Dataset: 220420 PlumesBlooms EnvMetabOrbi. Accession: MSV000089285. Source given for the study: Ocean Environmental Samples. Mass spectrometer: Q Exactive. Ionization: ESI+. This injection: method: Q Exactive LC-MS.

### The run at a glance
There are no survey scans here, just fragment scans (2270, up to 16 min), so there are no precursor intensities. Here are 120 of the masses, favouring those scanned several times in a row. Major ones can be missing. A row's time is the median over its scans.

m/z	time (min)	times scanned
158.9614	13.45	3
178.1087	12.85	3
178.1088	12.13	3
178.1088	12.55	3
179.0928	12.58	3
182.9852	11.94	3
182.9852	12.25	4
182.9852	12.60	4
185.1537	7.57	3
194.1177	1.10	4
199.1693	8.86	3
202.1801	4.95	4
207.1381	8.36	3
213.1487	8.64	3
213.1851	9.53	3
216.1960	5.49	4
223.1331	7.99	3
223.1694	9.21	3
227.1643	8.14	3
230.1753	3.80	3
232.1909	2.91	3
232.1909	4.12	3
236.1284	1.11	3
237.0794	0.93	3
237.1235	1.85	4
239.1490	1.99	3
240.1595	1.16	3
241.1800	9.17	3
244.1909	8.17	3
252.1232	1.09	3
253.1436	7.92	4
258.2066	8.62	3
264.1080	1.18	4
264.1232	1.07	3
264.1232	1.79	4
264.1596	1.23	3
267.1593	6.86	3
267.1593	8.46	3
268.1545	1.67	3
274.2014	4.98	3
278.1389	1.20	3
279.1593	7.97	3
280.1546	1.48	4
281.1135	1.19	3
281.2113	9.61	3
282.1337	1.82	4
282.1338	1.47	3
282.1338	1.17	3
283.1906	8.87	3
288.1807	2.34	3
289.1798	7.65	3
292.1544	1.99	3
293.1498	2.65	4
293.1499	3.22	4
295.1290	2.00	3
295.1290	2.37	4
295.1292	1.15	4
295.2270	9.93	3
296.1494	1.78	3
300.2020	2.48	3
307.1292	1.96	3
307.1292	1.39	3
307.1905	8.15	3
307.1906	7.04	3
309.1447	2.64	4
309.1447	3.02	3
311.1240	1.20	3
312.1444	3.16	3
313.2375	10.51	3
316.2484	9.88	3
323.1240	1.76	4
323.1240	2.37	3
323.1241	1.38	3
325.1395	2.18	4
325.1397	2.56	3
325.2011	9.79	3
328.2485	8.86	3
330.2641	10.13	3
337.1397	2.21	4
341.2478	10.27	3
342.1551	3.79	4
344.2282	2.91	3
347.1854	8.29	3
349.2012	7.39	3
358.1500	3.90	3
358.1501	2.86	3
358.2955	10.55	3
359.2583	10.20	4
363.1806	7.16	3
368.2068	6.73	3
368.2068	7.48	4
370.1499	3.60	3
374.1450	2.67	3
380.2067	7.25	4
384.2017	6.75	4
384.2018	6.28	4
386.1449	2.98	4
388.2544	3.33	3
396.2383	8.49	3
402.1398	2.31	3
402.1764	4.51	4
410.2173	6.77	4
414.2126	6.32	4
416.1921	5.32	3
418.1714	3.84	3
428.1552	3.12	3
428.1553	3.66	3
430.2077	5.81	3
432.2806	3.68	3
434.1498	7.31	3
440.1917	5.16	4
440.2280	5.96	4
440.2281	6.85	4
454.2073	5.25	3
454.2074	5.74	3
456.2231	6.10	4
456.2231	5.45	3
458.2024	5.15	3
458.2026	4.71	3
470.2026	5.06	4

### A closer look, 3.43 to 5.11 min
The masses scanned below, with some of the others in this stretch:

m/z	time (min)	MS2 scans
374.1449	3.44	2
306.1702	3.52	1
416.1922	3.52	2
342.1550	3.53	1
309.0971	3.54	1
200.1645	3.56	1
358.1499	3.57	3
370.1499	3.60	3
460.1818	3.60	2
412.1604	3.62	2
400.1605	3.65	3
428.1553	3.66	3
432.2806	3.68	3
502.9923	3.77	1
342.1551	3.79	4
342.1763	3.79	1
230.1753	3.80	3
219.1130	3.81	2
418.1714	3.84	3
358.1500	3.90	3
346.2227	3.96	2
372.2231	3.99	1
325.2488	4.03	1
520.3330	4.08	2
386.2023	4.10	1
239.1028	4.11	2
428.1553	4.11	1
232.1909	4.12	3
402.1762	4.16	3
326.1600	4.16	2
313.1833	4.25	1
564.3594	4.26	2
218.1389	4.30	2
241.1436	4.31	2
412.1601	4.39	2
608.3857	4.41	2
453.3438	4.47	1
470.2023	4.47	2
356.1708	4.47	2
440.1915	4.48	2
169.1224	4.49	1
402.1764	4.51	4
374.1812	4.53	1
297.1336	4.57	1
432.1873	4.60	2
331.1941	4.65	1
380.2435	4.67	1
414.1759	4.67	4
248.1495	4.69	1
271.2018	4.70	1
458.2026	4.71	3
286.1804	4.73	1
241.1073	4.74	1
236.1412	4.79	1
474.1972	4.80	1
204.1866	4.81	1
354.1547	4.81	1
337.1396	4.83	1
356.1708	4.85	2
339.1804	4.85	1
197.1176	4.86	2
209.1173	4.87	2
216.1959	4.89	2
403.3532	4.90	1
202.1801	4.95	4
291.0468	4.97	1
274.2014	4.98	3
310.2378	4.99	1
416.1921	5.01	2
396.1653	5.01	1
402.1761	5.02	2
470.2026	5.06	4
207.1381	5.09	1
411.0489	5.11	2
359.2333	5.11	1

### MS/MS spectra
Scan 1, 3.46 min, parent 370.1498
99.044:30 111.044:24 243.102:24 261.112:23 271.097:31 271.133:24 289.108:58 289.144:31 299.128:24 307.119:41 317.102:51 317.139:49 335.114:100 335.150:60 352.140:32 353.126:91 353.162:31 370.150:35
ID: The ion is C17H24NO8+. (p = 0.99).
Peak assignments: 370.150 C17H24NO8+ precursor; 352.140 C17H22NO7+ loss of H2O; 335.114 C17H19O7+ loss of H2O + NH3; 317.102 C17H17O6+ loss of 2 H2O + NH3; 307.119 C16H19O6+ loss of CH5NO2; 289.108 C16H17O5+; 271.097 C16H15O4+; 261.112 C15H17O4+; 243.102 C15H15O3+; 111.044 C6H7O2+; 99.044 C5H7O2+

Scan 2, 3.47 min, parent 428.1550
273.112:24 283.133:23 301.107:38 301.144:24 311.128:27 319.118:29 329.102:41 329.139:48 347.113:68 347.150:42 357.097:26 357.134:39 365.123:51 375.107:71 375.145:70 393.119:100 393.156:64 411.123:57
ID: Likely formula C19H22O10 ([M+NH4]+, ion C19H26NO10+). (p = 0.89).
Peak assignments: 393.119 C19H21O9+ loss of H2O + NH3; 375.107 C19H19O8+ loss of 2 H2O + NH3; 365.123 C18H21O8+ loss of CH5NO2; 357.097 C19H17O7+; 347.113 C18H19O7+; 329.102 C18H17O6+; 319.118 C17H19O6+; 301.144 C18H21O4+; 301.107 C17H17O5+; 283.133 C18H19O3+; 273.112 C16H17O4+

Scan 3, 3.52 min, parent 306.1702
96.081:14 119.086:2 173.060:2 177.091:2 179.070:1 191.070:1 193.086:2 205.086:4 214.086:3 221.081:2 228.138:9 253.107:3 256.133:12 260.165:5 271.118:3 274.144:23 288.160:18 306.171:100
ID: Likely formula C17H23NO4 ([M+H]+, ion C17H24NO4+). (p = 0.87).
Peak assignments: 306.171 C17H24NO4+ precursor; 288.160 C17H22NO3+ loss of H2O; 274.144 C16H20NO3+ loss of CH4O; 260.165 C16H22NO2+ loss of CH2O2; 256.133 C16H18NO2+; 228.138 C15H18NO+ loss of C2H6O3; 221.081 C12H13O4+ loss of C5H11N; 205.086 C12H13O3+; 193.086 C11H13O3+; 191.070 C11H11O3+; 179.070 C10H11O3+; 177.091 C11H13O2+; 173.060 C11H9O2+; 119.086 C9H11+; 96.081 C6H10N+

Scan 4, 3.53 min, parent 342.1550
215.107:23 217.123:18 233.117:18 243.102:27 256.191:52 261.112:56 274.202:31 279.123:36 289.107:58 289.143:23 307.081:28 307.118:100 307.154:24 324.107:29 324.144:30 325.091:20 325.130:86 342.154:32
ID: The ion is C16H24NO7+. (p = 1.00).
Peak assignments: 342.154 C16H24NO7+ precursor; 324.144 C16H22NO6+ loss of H2O; 307.118 C16H19O6+ loss of H2O + NH3; 289.107 C16H17O5+ loss of 2 H2O + NH3; 279.123 C15H19O5+ loss of CH5NO2; 261.112 C15H17O4+; 243.102 C15H15O3+; 233.117 C14H17O3+; 217.123 C14H17O2+; 215.107 C14H15O2+

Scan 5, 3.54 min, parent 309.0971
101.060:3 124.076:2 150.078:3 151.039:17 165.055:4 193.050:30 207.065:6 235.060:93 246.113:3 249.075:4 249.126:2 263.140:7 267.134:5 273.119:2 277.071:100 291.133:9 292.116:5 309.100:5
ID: Likely formula C15H16O7 ([M+H]+, ion C15H17O7+). (p = 0.98).
Peak assignments: 309.100 C15H17O7+ precursor; 277.071 C14H13O6+ loss of CH4O; 235.060 C12H11O5+ loss of C3H6O2; 207.065 C11H11O4+; 193.050 C10H9O4+; 165.055 C9H9O3+; 151.039 C8H7O3+

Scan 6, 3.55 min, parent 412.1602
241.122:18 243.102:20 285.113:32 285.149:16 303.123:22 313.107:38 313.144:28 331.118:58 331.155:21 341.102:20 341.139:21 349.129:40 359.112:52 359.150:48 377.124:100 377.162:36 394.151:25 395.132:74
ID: The ion is C19H26NO9+. (p = 0.99).
Peak assignments: 394.151 C19H24NO8+ loss of H2O; 377.124 C19H21O8+ loss of H2O + NH3; 359.112 C19H19O7+ loss of 2 H2O + NH3; 349.129 C18H21O7+ loss of CH5NO2; 341.102 C19H17O6+; 331.118 C18H19O6+; 313.107 C18H17O5+; 303.123 C17H19O5+; 285.149 C18H21O3+; 285.113 C17H17O4+; 243.102 C15H15O3+; 241.122 C16H17O2+

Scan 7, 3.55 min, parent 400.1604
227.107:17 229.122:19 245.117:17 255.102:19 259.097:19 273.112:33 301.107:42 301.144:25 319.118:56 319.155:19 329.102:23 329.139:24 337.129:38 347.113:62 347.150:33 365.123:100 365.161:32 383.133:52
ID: The ion is C18H26NO9+. (p = 1.00).
Peak assignments: 383.133 C18H23O9+ loss of NH3; 365.123 C18H21O8+ loss of H2O + NH3; 347.113 C18H19O7+ loss of 2 H2O + NH3; 337.129 C17H21O7+ loss of CH5NO2; 329.102 C18H17O6+; 319.118 C17H19O6+; 301.107 C17H17O5+; 273.112 C16H17O4+; 259.097 C15H15O4+; 255.102 C16H15O3+; 245.117 C15H17O3+; 229.122 C15H17O2+; 227.107 C15H15O2+

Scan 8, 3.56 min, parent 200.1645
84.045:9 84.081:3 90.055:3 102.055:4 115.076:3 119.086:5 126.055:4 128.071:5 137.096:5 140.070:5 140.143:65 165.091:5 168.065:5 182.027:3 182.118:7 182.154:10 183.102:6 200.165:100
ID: The ion is C11H22NO2+. (p = 0.92).
Peak assignments: 200.165 C11H22NO2+ precursor; 182.154 C11H20NO+ loss of H2O; 140.143 C9H18N+ loss of C2H4O2; 137.096 C9H13O+; 128.071 C6H10NO2+ loss of C5H12; 119.086 C9H11+; 115.076 C6H11O2+ loss of C5H11N; 102.055 C4H8NO2+ loss of C7H14; 90.055 C3H8NO2+; 84.081 C5H10N+; 84.045 C4H6NO+

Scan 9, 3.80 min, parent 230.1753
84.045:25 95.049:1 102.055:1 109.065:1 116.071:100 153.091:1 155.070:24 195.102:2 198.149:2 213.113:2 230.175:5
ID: Best ion formula, uncertain: C12H24NO3+. This spectrum alone may not be enough to confirm it. (p = 0.82)

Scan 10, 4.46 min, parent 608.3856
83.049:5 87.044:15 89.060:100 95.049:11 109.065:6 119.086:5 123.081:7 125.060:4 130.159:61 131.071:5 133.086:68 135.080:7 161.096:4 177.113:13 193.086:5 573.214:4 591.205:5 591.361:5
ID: Best ion formula, uncertain: C26H58NO14+. (p = 0.81). Class: Organooxygen compounds.
Peak assignments: 591.361 C26H55O14+ loss of NH3; 193.086 C11H13O3+; 177.113 C8H17O4+; 161.096 C11H13O+; 135.080 C9H11O+; 131.071 C6H11O3+; 125.060 C7H9O2+; 123.081 C8H11O+; 119.086 C9H11+; 109.065 C7H9O+; 95.049 C6H7O+; 89.060 C4H9O2+; 87.044 C4H7O2+; 83.049 C5H7O+

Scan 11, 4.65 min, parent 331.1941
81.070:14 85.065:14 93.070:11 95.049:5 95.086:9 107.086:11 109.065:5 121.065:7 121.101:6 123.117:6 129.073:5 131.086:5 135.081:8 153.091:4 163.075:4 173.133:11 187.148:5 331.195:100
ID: Ranked ion formulas (unconfirmed): C17H31O4S+, score 0.51. If right, neutral C17H30O4S, [M+H]+. Assuming C17H31O4S+: fragments: 187.148 C14H19+, 173.133 C13H17+, 163.075 C10H11O2+, 153.091 C9H13O2+, 135.081 C9H11O+, 131.086 C10H11+, 129.073 C7H13S+, 123.117 C9H15+, 121.065 C8H9O+, 109.065 C7H9O+, 107.086 C8H11+, 95.086 C7H11+, 95.049 C6H7O+, 93.070 C7H9+, 85.065 C5H9O+, 81.070 C6H9+.

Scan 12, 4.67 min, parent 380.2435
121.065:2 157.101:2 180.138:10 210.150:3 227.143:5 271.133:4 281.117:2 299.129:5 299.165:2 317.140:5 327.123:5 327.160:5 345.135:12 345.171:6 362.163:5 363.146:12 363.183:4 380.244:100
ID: Best ion formula, uncertain: C21H34NO5+. This spectrum alone may not be enough to confirm it.

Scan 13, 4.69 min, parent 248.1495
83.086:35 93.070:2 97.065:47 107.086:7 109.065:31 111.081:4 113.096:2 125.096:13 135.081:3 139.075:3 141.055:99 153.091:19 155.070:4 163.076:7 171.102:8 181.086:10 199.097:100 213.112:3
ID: Likely formula C11H18O5 ([M+NH4]+, ion C11H22NO5+). (p = 0.99).
Peak assignments: 199.097 C10H15O4+; 181.086 C10H13O3+; 171.102 C9H15O3+ loss of C2H7NO2; 163.076 C10H11O2+; 155.070 C8H11O3+; 153.091 C9H13O2+; 125.096 C8H13O+; 111.081 C7H11O+; 109.065 C7H9O+; 107.086 C8H11+; 97.065 C6H9O+; 83.086 C6H11+

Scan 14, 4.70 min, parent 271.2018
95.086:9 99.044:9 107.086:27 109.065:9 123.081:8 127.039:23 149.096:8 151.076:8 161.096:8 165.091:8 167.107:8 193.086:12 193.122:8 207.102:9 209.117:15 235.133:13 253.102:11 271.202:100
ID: Small ions: 167.107 C10H15O2+, 149.096 C10H13O+, 127.039 C6H7O3+, 123.081 C8H11O+, 109.065 C7H9O+, 107.086 C8H11+, 99.044 C5H7O2+, 95.086 C7H11+.

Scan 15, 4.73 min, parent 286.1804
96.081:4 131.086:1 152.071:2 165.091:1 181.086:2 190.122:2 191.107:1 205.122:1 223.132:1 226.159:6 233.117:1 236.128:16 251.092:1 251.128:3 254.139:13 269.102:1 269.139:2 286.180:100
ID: Best ion formula, uncertain: C18H24NO2+.

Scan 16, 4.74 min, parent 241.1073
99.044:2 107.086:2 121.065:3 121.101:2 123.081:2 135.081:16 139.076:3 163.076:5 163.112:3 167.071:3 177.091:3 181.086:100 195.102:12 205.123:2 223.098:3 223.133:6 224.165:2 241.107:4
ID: Likely formula C12H16O5 ([M+H]+, ion C12H17O5+). (p = 0.93).
Peak assignments: 241.107 C12H17O5+ precursor; 195.102 C11H15O3+ loss of CH2O2; 181.086 C10H13O3+ loss of C2H4O2; 163.076 C10H11O2+ loss of C2H6O3; 135.081 C9H11O+

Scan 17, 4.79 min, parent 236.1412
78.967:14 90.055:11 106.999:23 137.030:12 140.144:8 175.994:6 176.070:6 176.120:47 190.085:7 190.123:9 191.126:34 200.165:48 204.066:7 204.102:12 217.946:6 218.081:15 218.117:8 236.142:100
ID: Best ion formula, uncertain: C11H23ClNO2+. This spectrum alone may not be enough to confirm it.

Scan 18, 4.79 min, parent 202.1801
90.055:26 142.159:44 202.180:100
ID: Likely formula C11H23NO2 ([M+H]+, ion C11H24NO2+). (p = 0.97). Class: Carboxylic acids and derivatives.
Peak assignments: 202.180 C11H24NO2+ precursor; 142.159 C9H20N+ loss of C2H4O2; 90.055 C3H8NO2+

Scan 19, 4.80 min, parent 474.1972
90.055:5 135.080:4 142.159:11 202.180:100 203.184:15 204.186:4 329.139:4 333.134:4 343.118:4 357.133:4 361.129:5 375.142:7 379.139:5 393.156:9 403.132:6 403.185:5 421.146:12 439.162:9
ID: Best ion formula, uncertain: C21H32NO11+. (p = 0.56).
Peak assignments: 439.162 C21H27O10+ loss of H2O + NH3; 393.156 C20H25O8+; 379.139 C19H23O8+; 361.129 C19H21O7+; 357.133 C20H21O6+; 333.134 C18H21O6+; 329.139 C19H21O5+; 202.180 C11H24NO2+

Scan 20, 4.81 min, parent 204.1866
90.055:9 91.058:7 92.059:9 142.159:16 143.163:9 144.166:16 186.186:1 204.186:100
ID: Mass differences fit C2H4O2 to 144.166.

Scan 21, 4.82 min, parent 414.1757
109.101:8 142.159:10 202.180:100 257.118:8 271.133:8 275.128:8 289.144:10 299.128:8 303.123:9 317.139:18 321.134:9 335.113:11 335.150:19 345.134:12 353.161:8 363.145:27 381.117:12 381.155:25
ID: Best ion formula, uncertain: C19H28NO9+. (p = 0.71).
Peak assignments: 353.161 C18H25O7+ loss of CH3NO2; 335.150 C18H23O6+ loss of CH5NO3; 335.113 C17H19O7+; 321.134 C17H21O6+ loss of C2H7NO3; 317.139 C18H21O5+; 303.123 C17H19O5+; 299.128 C18H19O4+; 289.144 C17H21O4+; 275.128 C16H19O4+; 271.133 C17H19O3+; 257.118 C16H17O3+; 202.180 C11H24NO2+; 109.101 C8H13+

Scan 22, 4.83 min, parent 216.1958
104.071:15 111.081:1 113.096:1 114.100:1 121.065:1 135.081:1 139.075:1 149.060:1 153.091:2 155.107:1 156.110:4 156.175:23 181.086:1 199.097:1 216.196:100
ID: Likely formula C12H25NO2 ([M+H]+, ion C12H26NO2+). (p = 0.90).
Peak assignments: 216.196 C12H26NO2+ precursor; 156.175 C10H22N+ loss of C2H4O2; 104.071 C4H10NO2+

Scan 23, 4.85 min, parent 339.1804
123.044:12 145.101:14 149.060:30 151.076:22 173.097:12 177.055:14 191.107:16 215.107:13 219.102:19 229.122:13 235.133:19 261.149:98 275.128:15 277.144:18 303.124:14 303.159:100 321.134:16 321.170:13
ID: Likely formula C18H26O6 ([M+H]+, ion C18H27O6+). (p = 0.77).
Peak assignments: 321.170 C18H25O5+ loss of H2O; 303.159 C18H23O4+ loss of 2 H2O; 277.144 C16H21O4+ loss of C2H6O2; 275.128 C16H19O4+; 261.149 C16H21O3+ loss of C2H6O3; 235.133 C14H19O3+; 229.122 C15H17O2+; 219.102 C13H15O3+; 191.107 C12H15O2+; 177.055 C10H9O3+; 173.097 C12H13O+; 151.076 C9H11O2+; 149.060 C9H9O2+; 123.044 C7H7O2+

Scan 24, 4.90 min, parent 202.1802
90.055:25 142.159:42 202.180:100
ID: Likely formula C11H23NO2 ([M+H]+, ion C11H24NO2+). (p = 0.97). Class: Carboxylic acids and derivatives.
Peak assignments: 202.180 C11H24NO2+ precursor; 142.159 C9H20N+ loss of C2H4O2; 90.055 C3H8NO2+

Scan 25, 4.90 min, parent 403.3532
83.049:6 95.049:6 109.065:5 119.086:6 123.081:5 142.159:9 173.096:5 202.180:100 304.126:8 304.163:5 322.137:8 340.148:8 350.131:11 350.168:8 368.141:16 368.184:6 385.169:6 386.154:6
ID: Comes out with scan 18, and the two masses fit one molecule, C11H23NO2, as [M+H]+ there and [2M+H]+ here. From this scan alone: Possibly a dimer of the ion at 202.180. Ranked ion formulas (unconfirmed): C22H47N2O4+, score 0.23. Small ions: 142.159 C9H20N+, 123.081 C8H11O+, 119.086 C9H11+, 109.065 C7H9O+, 95.049 C6H7O+, 83.049 C5H7O+.

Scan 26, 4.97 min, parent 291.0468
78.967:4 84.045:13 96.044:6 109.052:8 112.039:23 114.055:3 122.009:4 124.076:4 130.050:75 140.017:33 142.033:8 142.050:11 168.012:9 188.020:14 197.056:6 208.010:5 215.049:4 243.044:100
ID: Likely formula C10H14N2O4S2 ([M+H]+, ion C10H15N2O4S2+). (p = 0.72). Class: Carboxylic acids and derivatives.
Peak assignments: 243.044 C9H11N2O4S+ loss of CH4S; 208.010 C6H10NO3S2+ loss of C4H5NO; 197.056 C8H9N2O4+ loss of C2H6S2; 188.020 C7H10NOS2+; 168.012 C7H6NO2S+; 142.050 C6H8NO3+; 142.033 C6H8NOS+; 140.017 C6H6NOS+; 130.050 C5H8NO3+; 124.076 C7H10NO+; 112.039 C5H6NO2+; 96.044 C5H6NO+; 84.045 C4H6NO+; 78.967 CH3S2+

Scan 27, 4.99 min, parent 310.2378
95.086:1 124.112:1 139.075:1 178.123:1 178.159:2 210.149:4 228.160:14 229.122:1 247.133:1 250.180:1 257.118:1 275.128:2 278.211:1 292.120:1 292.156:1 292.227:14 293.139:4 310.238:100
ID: Likely formula C18H31NO3 ([M+H]+, ion C18H32NO3+). (p = 0.93).
Peak assignments: 310.238 C18H32NO3+ precursor; 292.227 C18H30NO2+ loss of H2O; 278.211 C17H28NO2+ loss of CH4O; 250.180 C15H24NO2+ loss of C3H8O; 228.160 C12H22NO3+ loss of C6H10; 210.149 C12H20NO2+; 178.159 C12H20N+; 178.123 C11H16NO+; 139.075 C8H11O2+; 124.112 C8H14N+; 95.086 C7H11+

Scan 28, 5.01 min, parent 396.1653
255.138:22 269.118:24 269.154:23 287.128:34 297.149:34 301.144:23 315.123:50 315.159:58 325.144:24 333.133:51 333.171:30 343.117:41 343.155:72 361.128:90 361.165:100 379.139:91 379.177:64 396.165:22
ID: Likely formula C19H22O8 ([M+NH4]+, ion C19H26NO8+). (p = 0.89).
Peak assignments: 396.165 C19H26NO8+ precursor; 379.139 C19H23O8+ loss of NH3; 361.128 C19H21O7+ loss of H2O + NH3; 343.117 C19H19O6+ loss of 2 H2O + NH3; 333.133 C18H21O6+ loss of CH5NO2; 315.123 C18H19O5+; 301.144 C18H21O4+ loss of CH5NO4; 287.128 C17H19O4+; 269.154 C18H21O2+; 269.118 C17H17O3+; 255.138 C17H19O2+

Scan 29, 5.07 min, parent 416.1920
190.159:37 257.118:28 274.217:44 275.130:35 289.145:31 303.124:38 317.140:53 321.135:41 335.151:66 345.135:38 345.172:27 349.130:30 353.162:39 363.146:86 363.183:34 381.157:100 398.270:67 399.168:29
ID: The ion is C19H30NO9+. A better scan would help confirm this.

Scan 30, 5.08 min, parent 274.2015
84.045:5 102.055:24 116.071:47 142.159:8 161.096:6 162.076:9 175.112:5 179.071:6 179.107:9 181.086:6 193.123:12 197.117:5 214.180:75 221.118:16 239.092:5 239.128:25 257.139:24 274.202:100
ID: Likely formula C14H27NO4 ([M+H]+, ion C14H28NO4+). (p = 0.85). Class: Carboxylic acids and derivatives.
Peak assignments: 274.202 C14H28NO4+ precursor; 214.180 C12H24NO2+ loss of C2H4O2; 197.117 C11H17O3+; 193.123 C12H17O2+; 179.107 C11H15O2+; 175.112 C12H15O+; 162.076 C6H12NO4+; 161.096 C11H13O+; 142.159 C9H20N+; 116.071 C5H10NO2+; 102.055 C4H8NO2+; 84.045 C4H6NO+
Chance of each structure for C14H27NO4 [M+H]+: 3-[2-carboxyethyl(octyl)amino]propanoic acid, CCCCCCCCN(CCC(=O)O)CCC(=O)O: 14%; none of these: 86%

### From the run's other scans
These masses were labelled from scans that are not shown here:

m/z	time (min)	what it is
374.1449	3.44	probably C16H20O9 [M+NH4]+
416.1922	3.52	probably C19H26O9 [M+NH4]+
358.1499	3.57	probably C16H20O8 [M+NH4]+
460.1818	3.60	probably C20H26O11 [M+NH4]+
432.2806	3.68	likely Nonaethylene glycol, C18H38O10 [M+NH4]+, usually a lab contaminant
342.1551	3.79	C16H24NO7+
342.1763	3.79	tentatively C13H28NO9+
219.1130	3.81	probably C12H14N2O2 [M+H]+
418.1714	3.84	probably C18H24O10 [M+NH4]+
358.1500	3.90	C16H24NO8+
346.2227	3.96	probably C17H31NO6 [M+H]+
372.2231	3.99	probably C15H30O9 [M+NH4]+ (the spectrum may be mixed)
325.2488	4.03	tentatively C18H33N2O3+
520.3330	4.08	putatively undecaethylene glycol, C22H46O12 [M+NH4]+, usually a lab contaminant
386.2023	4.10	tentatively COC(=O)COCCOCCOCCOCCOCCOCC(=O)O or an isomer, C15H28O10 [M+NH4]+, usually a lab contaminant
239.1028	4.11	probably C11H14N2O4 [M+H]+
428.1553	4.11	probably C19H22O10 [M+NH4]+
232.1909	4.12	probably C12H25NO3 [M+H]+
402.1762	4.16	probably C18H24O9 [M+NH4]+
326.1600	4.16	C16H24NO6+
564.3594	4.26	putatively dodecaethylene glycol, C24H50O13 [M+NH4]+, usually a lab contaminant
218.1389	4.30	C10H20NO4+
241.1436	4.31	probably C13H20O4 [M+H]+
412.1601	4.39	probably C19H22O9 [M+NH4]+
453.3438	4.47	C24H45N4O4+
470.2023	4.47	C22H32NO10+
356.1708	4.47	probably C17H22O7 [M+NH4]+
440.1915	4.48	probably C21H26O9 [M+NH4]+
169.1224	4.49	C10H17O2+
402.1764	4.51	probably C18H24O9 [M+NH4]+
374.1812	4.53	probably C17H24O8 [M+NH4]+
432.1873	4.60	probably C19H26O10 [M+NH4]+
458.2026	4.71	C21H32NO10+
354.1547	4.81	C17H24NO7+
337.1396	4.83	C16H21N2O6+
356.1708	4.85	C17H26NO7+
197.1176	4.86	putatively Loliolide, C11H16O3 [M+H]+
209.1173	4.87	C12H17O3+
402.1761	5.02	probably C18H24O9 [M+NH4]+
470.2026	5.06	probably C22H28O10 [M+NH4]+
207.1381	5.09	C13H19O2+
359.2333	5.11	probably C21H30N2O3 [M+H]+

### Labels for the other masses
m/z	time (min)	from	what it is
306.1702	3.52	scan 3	probably C17H23NO4 [M+H]+
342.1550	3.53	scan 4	C16H24NO7+
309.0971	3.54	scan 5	probably C15H16O7 [M+H]+
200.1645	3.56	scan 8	C11H22NO2+
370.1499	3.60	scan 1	C17H24NO8+
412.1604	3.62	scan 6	C19H26NO9+
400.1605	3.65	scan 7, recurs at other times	C18H26NO9+ (perhaps background, or a peak's tail)
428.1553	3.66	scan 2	probably C19H22O10 [M+NH4]+
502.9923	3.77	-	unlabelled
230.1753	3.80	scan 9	tentatively C12H24NO3+
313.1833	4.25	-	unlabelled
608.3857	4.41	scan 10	tentatively C26H58NO14+
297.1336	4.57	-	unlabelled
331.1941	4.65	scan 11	unlabelled
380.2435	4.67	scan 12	tentatively C21H34NO5+
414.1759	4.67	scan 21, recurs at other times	tentatively C19H28NO9+ (perhaps background, or a peak's tail)
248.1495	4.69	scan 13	probably C11H18O5 [M+NH4]+
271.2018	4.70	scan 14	unlabelled
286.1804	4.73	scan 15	tentatively C18H24NO2+
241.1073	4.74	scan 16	probably C12H16O5 [M+H]+
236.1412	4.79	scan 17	tentatively C11H23ClNO2+
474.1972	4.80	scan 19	tentatively C21H32NO11+
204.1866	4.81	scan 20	unlabelled
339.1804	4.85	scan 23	probably C18H26O6 [M+H]+
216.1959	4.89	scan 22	probably C12H25NO2 [M+H]+
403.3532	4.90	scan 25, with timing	probably [2M+H]+ of the molecule that gives 202.1801 (C11H23NO2)
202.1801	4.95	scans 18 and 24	probably C11H23NO2 [M+H]+
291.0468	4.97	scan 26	probably C10H14N2O4S2 [M+H]+
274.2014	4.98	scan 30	probably C14H27NO4 [M+H]+
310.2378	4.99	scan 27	probably C18H31NO3 [M+H]+
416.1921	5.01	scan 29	probably C19H30NO9+
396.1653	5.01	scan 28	probably C19H22O8 [M+NH4]+
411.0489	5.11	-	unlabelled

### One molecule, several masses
- At 4.95 min, 2 masses probably come from one molecule, C11H23NO2: 202.1801 [M+H]+ and 403.3532 [2M+H]+.